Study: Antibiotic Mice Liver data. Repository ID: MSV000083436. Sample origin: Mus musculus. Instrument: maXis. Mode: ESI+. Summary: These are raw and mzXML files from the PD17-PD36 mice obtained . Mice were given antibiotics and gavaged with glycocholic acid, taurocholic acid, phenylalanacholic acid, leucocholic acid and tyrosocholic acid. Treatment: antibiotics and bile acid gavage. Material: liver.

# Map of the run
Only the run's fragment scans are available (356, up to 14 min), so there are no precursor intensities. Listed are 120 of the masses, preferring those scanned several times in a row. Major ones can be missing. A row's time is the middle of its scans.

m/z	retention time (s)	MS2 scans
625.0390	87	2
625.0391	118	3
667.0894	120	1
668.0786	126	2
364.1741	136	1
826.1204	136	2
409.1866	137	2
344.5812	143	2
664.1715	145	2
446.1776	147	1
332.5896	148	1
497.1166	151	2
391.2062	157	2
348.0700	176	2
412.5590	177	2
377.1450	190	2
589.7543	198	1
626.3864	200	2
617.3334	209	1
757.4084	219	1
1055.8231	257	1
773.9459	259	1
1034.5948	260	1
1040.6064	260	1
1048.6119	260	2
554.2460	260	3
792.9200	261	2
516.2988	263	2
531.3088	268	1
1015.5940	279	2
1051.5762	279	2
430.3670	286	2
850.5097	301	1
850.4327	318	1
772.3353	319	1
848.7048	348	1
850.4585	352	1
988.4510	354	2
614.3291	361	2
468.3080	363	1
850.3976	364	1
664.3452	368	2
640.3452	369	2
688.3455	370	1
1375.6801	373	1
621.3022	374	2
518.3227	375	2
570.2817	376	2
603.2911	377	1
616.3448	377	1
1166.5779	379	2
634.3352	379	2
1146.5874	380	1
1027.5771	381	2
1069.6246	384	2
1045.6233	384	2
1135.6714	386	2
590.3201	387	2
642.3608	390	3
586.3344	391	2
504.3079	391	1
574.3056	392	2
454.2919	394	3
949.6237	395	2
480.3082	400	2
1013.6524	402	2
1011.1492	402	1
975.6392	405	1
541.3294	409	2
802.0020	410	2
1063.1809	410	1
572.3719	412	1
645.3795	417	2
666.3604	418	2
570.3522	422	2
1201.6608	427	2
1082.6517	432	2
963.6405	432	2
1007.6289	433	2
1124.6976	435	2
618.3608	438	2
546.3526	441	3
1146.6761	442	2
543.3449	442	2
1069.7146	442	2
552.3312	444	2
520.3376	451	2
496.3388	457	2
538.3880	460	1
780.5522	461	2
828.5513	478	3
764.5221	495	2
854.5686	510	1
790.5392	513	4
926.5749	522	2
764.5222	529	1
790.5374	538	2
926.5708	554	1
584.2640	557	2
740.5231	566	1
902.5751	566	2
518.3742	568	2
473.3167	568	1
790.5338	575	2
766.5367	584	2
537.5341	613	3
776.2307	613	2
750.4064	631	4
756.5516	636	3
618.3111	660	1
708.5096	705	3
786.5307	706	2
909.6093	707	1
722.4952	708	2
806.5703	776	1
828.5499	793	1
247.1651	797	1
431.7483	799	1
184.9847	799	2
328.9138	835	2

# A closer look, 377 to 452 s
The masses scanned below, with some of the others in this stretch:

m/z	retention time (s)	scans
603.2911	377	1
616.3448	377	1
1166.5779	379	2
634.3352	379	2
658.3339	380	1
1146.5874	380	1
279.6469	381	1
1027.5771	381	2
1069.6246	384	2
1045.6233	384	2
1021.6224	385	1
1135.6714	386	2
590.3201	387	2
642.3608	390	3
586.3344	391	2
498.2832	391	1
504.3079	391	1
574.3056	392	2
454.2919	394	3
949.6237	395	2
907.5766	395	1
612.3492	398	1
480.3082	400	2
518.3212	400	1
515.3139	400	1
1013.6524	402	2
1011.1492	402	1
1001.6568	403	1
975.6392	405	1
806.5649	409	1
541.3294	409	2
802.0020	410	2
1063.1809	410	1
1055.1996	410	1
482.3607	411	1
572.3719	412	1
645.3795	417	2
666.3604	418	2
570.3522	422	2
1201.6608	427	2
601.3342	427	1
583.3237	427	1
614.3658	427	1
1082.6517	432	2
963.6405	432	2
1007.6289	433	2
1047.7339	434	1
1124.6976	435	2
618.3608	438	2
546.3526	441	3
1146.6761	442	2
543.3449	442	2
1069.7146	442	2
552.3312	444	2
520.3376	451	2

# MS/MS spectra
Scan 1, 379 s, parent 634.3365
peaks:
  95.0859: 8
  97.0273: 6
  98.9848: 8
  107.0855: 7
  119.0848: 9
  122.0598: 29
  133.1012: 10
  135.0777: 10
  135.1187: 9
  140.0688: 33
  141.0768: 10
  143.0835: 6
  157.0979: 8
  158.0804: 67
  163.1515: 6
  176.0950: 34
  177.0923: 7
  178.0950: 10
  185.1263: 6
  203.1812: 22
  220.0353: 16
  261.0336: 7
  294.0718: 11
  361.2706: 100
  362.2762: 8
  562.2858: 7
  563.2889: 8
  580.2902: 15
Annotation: Small ions: 133.1012 C10H13+, 122.0598 C7H8NO+, 119.0848 C9H11+, 107.0855 C8H11+, 95.0859 C7H11+. No confident formula. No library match.

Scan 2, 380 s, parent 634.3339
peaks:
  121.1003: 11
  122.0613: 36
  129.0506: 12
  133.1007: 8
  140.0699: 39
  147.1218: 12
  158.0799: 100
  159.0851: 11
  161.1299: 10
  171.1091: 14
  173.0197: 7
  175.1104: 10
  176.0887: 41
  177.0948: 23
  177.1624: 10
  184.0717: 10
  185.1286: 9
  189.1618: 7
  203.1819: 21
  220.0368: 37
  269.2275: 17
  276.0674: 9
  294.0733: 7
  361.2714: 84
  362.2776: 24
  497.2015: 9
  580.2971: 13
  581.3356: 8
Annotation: Small ions: 133.1007 C10H13+, 121.1003 C9H13+. No confident formula. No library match.

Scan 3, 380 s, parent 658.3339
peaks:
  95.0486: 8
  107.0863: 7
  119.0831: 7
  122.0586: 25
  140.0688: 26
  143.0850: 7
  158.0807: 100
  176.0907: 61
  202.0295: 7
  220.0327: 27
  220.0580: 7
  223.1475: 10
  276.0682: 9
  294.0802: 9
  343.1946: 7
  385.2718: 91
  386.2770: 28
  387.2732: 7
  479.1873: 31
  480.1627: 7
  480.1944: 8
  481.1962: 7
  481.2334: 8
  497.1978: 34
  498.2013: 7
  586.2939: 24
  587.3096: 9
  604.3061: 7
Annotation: Small ions: 158.0807 C7H12NO3+, 143.0850 C11H11+. No confident formula. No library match.

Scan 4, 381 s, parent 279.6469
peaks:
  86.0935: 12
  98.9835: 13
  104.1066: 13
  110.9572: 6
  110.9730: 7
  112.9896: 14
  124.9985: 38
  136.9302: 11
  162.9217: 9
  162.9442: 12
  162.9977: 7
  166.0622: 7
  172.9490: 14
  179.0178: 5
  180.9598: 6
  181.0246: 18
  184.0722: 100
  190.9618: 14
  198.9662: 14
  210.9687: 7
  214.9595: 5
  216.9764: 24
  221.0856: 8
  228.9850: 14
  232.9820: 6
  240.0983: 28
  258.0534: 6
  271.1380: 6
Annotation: No confident formula. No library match.

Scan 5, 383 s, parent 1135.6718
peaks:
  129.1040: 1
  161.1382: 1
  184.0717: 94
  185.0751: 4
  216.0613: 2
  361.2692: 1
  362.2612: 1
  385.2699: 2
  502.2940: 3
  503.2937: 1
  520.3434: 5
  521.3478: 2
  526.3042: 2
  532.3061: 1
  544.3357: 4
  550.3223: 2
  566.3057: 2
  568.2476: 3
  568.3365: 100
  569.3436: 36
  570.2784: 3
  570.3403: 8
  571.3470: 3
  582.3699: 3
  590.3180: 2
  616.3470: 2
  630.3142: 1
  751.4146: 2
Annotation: Best ion formula, uncertain: C60H101N2O14P2+. Much of the strong signal is not assigned to this ion.

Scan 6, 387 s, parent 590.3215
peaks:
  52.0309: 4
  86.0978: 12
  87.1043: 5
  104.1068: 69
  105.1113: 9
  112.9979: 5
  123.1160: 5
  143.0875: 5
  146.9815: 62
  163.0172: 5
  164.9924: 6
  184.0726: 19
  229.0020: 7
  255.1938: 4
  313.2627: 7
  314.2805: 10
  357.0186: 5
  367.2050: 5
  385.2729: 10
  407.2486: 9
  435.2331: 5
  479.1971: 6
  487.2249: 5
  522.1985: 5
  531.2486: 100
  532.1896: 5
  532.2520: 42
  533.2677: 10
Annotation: A weak lead: LPC 22:6, C30H50NO7P, [M+Na]+. Confidence 0.60.
Peak assignments:
  104.1068 C5H14NO+
  123.1160 C9H15+
  146.9815 C2H5NaO4P+
  164.9924 C2H7NaO5P+
  229.0020 C10H7NaO3P+
  255.1938 C15H27O3+
  314.2805 C20H37NNa+
  385.2729 C25H37O3+
  531.2486 C27H41NaO7P+

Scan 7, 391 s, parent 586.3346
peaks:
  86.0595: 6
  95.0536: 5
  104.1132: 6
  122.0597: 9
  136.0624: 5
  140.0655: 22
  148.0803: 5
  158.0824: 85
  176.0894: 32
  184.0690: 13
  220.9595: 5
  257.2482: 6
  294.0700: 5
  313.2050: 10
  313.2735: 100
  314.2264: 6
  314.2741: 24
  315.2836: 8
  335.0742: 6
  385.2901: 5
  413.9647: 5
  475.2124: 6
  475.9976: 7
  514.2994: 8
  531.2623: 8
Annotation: Best ion formula, uncertain: C26H53NO11P+. This scan alone may not settle the call.

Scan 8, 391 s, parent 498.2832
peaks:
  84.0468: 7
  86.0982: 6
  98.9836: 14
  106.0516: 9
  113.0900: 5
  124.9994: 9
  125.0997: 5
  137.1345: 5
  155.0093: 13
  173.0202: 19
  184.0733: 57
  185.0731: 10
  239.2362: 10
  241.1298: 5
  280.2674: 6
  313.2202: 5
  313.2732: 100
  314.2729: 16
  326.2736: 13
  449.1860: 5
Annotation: A weak lead: LPS 16:0, C22H44NO9P, [M+H]+. Confidence 0.68.
Peak assignments:
  98.9836 H4O4P+
  124.9994 C2H6O4P+
  155.0093 C3H8O5P+
  173.0202 C3H10O6P+
  184.0733 C5H15NO4P+
  239.2362 C16H31O+
  313.2732 C19H37O3+

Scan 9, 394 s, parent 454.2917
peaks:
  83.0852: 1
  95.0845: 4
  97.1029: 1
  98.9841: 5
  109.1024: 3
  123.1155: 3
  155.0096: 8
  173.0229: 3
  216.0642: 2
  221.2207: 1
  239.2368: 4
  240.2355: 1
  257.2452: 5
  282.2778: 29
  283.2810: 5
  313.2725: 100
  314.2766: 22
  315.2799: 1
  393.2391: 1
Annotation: [M+H]+ of LPE 16:0, C21H44NO7P (rule-based lipid annotation).
Peak assignments:
  95.0845 C7H11+
  98.9841 H4O4P+
  155.0096 C3H8O5P+
  239.2368 C16H31O+
  282.2778 C18H36NO+
  313.2725 C19H37O3+

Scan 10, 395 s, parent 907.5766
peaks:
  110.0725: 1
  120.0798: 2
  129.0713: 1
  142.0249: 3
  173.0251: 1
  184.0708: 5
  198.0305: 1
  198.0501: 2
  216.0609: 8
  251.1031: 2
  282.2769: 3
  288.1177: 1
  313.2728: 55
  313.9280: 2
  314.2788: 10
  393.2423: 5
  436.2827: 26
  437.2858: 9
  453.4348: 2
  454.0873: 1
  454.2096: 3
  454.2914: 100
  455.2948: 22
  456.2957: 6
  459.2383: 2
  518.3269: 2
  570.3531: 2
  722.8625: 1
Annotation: Appears at about the same time as scan 9, and the two masses fit one molecule, C21H44NO7P, as [M+H]+ there and [2M+H]+ here. That would make the ion C42H89N2O14P2+.
Peak assignments:
  313.2728 C19H37O3+
  454.2914 C21H45NO7P+

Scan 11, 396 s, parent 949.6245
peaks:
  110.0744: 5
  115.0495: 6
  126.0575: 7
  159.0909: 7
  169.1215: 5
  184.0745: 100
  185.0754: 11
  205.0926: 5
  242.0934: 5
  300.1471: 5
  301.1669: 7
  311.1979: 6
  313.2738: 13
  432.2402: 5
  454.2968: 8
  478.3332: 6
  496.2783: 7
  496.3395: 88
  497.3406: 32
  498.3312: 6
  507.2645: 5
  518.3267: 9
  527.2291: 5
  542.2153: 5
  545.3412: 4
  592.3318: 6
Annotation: Small ions: 159.0909 C10H11N2+, 115.0495 C4H7N2O2+. No confident formula. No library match.

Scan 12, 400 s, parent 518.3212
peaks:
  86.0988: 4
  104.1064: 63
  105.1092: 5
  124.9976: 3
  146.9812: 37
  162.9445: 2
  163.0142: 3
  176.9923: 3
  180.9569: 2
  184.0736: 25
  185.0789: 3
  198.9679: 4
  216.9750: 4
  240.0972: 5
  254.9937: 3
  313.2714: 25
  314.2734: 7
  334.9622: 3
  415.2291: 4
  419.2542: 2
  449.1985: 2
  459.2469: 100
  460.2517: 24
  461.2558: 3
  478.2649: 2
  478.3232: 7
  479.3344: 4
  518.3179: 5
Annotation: Tentative: LPC 16:0 (C24H50NO7P, [M+Na]+). Compound class: lysophosphatidylcholine.
Peak assignments:
  104.1064 C5H14NO+
  146.9812 C2H5NaO4P+
  176.9923 C3H7NaO5P+
  313.2714 C19H37O3+
  459.2469 C21H41NaO7P+
  518.3179 C24H50NNaO7P+ precursor

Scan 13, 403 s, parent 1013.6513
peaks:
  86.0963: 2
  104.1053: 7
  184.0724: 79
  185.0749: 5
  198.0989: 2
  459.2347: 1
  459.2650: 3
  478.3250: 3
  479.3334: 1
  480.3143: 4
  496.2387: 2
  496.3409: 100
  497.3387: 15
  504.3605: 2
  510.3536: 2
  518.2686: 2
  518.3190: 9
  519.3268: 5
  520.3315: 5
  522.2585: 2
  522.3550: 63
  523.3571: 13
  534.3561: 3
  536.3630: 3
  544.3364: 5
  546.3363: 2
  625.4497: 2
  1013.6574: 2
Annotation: Elutes with scan 12, and the two masses fit one molecule, C24H50NO7P, as [M+Na]+ there and [2M+Na]+ here. The ion is then C48H100N2NaO14P2+.

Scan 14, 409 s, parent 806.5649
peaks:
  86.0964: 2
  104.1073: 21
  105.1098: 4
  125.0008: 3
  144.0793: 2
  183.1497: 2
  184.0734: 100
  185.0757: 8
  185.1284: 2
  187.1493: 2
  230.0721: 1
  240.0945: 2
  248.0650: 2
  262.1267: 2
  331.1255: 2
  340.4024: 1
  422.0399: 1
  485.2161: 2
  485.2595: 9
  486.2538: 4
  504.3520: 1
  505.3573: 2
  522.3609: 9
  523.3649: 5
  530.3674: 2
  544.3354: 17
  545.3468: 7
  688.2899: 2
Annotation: Level 3: PC 38:6 | C46H80NO8P | [M+H]+.
Peak assignments:
  104.1073 C5H14NO+
  184.0734 C5H15NO4P+
  544.3354 C28H51NO7P+

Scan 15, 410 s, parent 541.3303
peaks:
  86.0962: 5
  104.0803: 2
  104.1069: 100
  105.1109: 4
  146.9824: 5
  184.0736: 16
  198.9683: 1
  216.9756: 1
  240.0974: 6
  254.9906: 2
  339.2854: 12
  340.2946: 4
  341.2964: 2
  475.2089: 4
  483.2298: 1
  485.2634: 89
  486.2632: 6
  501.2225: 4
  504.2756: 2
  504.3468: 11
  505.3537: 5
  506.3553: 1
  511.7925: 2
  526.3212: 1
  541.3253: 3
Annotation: Small ions: 104.1069 C5H14NO+, 86.0962 C5H12N+. No confident formula. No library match.

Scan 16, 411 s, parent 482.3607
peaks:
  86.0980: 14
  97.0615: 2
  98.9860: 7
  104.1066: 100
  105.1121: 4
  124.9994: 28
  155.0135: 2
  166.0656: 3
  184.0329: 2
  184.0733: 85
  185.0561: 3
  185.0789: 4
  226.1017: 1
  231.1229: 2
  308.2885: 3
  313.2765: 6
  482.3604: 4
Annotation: LPC O-16:0, C24H52NO6P, [M+H]+ (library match). Compound class: ether lysophosphatidylcholine.
Peak assignments:
  104.1066 C5H14NO+
  124.9994 C2H6O4P+
  184.0733 C5H15NO4P+
  482.3604 C24H53NO6P+ precursor

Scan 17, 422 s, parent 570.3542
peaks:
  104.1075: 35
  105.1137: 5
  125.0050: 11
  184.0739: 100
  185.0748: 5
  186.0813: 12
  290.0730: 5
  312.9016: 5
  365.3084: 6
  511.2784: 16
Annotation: Ion formula C30H53NO7P+; adduct and structure open. This scan alone may not settle the call.

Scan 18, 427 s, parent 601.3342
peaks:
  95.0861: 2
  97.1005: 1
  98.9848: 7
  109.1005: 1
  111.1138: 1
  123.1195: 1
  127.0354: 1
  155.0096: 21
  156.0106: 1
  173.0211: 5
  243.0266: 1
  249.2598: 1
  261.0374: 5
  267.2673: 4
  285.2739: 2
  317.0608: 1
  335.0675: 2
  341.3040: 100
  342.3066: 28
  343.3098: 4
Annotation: Probably LPI 18:0, C27H53O12P, as [M+H]+. Confidence 0.78.
Peak assignments:
  98.9848 H4O4P+
  155.0096 C3H8O5P+
  173.0211 C3H10O6P+
  341.3040 C21H41O3+

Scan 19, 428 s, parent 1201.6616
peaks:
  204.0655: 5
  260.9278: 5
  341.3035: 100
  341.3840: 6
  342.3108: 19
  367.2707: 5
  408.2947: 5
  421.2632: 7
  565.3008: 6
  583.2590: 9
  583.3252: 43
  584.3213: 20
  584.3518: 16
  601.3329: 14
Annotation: Comes out with scan 18, and together they fit one molecule, C27H53O12P, as [M+H]+ there and [2M+H]+ here. The ion is then C54H107O24P2+.
Peak assignments:
  341.3035 C21H41O3+

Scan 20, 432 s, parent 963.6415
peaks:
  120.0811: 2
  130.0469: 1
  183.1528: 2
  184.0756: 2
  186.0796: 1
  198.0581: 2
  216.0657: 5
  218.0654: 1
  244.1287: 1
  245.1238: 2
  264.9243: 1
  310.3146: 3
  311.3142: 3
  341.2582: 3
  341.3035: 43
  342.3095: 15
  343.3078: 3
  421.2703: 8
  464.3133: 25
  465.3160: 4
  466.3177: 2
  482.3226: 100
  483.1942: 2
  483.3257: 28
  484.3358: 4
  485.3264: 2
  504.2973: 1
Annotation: Ion formula C46H97N2O14P2+; adduct and structure open. Confidence 0.95. Class: Glycerophospholipids.
Peak assignments:
  216.0657 C12H10NO3+
  341.3035 C21H41O3+

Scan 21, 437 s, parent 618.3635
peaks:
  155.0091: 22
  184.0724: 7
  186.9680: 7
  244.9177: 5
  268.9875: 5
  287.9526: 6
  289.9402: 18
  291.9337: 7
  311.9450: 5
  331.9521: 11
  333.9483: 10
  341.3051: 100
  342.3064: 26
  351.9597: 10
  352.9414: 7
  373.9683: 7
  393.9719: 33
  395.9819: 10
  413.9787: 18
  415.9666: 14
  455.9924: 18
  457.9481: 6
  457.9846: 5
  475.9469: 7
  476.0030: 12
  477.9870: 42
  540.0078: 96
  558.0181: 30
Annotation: Probably LPI 18:0, C27H53O12P, as [M+NH4]+. Much of the strong signal is not assigned to this ion.

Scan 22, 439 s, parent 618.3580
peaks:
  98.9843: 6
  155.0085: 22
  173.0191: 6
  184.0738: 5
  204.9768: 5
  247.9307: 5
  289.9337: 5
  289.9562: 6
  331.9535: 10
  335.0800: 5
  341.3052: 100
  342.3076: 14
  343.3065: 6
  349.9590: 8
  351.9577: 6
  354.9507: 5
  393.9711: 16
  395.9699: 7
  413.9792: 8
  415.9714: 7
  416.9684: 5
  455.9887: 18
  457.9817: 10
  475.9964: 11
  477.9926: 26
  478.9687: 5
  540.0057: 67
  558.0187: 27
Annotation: Probably LPI 18:0, C27H53O12P, as [M+NH4]+. Much of the strong signal is not assigned to this ion.

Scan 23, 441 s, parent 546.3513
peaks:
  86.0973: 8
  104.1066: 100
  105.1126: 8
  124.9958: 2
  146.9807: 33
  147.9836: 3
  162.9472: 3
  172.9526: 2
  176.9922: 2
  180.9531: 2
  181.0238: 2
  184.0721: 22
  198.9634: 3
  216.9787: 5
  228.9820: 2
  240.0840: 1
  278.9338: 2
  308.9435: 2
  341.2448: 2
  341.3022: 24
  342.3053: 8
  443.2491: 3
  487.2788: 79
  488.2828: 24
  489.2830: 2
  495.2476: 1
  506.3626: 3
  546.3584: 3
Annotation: [M+Na]+ of C26H54NO7P. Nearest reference: LPC 18:0; the fit is partial. Class: lysophosphatidylcholine.
Peak assignments:
  104.1066 C5H14NO+
  146.9807 C2H5NaO4P+
  487.2788 C23H45NaO7P+

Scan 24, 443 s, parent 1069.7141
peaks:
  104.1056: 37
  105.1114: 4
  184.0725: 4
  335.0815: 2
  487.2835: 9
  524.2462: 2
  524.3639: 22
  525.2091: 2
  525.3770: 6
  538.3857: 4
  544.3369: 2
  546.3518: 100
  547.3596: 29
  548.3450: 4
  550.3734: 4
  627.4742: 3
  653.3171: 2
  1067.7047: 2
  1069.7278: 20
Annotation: Appears at about the same time as scan 23, and the two masses fit one molecule, C26H54NO7P, as [M+Na]+ there and [2M+Na]+ here. So this ion is probably C52H108N2NaO14P2+.

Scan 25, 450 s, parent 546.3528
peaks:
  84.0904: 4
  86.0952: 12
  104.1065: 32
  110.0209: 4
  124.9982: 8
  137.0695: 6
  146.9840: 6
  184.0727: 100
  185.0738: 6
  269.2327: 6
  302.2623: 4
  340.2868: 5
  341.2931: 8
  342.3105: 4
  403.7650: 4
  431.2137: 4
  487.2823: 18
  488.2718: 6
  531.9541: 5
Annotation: Ion C28H53NO7P+, likely [M+H]+ of C28H52NO7P; structure open. Confidence 0.94. Class: Glycerophospholipids.
Peak assignments:
  104.1065 C5H14NO+
  146.9840 C4H4O4P+
  184.0727 C5H15NO4P+
  487.2823 C25H44O7P+

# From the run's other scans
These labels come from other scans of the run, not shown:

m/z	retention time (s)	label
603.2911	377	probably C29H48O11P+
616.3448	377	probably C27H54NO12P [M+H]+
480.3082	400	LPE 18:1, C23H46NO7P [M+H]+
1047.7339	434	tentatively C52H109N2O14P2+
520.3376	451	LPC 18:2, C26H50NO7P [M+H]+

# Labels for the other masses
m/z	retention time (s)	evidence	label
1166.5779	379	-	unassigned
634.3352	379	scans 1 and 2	unassigned
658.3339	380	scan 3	unassigned
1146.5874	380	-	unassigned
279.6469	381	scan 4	unassigned
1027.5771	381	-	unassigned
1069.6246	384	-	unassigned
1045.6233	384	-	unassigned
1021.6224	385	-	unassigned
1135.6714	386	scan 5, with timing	probably [2M+H]+ of the molecule that gives 590.3201 (tentatively LPC 22:6)
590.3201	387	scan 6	tentatively LPC 22:6, C30H50NO7P [M+Na]+
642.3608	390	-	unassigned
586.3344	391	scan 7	tentatively C26H53NO11P+
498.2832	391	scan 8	tentatively LPS 16:0, C22H44NO9P [M+H]+
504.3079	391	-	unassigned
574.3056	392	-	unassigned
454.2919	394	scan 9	LPE 16:0, C21H44NO7P [M+H]+
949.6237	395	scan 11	unassigned
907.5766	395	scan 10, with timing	probably [2M+H]+ of the molecule that gives 454.2919 (LPE 16:0)
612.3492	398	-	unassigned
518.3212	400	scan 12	tentatively LPC 16:0 or an isomer, C24H50NO7P [M+Na]+
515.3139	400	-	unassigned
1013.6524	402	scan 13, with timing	probably [2M+Na]+ of the molecule that gives 518.3212 (tentatively LPC 16:0 or an isomer)
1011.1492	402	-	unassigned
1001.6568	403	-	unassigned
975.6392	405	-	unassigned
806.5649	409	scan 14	PC 38:6, C46H80NO8P [M+H]+
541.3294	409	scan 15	unassigned
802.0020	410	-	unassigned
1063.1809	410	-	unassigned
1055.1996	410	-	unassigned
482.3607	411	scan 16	putatively LPC O-16:0, C24H52NO6P [M+H]+
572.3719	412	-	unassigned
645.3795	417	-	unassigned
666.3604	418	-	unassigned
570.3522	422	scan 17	probably C30H53NO7P+
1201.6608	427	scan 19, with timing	probably [2M+H]+ of the molecule that gives 601.3342 (likely LPI 18:0)
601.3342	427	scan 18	likely LPI 18:0, C27H53O12P [M+H]+
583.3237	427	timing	probably [M+H-H2O]+ of the molecule that gives 601.3342 (likely LPI 18:0)
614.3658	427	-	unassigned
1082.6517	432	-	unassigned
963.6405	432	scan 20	C46H97N2O14P2+
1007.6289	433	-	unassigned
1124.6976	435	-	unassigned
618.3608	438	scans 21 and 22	likely LPI 18:0, C27H53O12P [M+NH4]+ (the spectrum may be mixed)
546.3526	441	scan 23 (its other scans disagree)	tentatively LPC 18:0 or an isomer, C26H54NO7P [M+Na]+
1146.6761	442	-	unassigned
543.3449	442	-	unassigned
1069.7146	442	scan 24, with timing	probably [2M+Na]+ of the molecule that gives 546.3526 (tentatively LPC 18:0 or an isomer)
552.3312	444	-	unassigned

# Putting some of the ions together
- At 387 s, 2 masses probably come from one molecule, tentatively LPC 22:6 (C30H50NO7P): 590.3201 [M+Na]+ and 1135.6714 [2M+H]+.
- At 394 s, 2 masses probably come from one molecule, LPE 16:0 (C21H44NO7P): 454.2919 [M+H]+ and 907.5766 [2M+H]+.
- At 400 s, 2 masses probably come from one molecule, tentatively LPC 16:0 or an isomer (C24H50NO7P): 518.3212 [M+Na]+ and 1013.6524 [2M+Na]+.
- At 427 s, 3 masses probably come from one molecule, likely LPI 18:0 (C27H53O12P): 601.3342 [M+H]+, 583.3237 [M+H-H2O]+ and 1201.6608 [2M+H]+.
- At 441 s, 2 masses probably come from one molecule, tentatively LPC 18:0 or an isomer (C26H54NO7P): 546.3526 [M+Na]+ and 1069.7146 [2M+Na]+.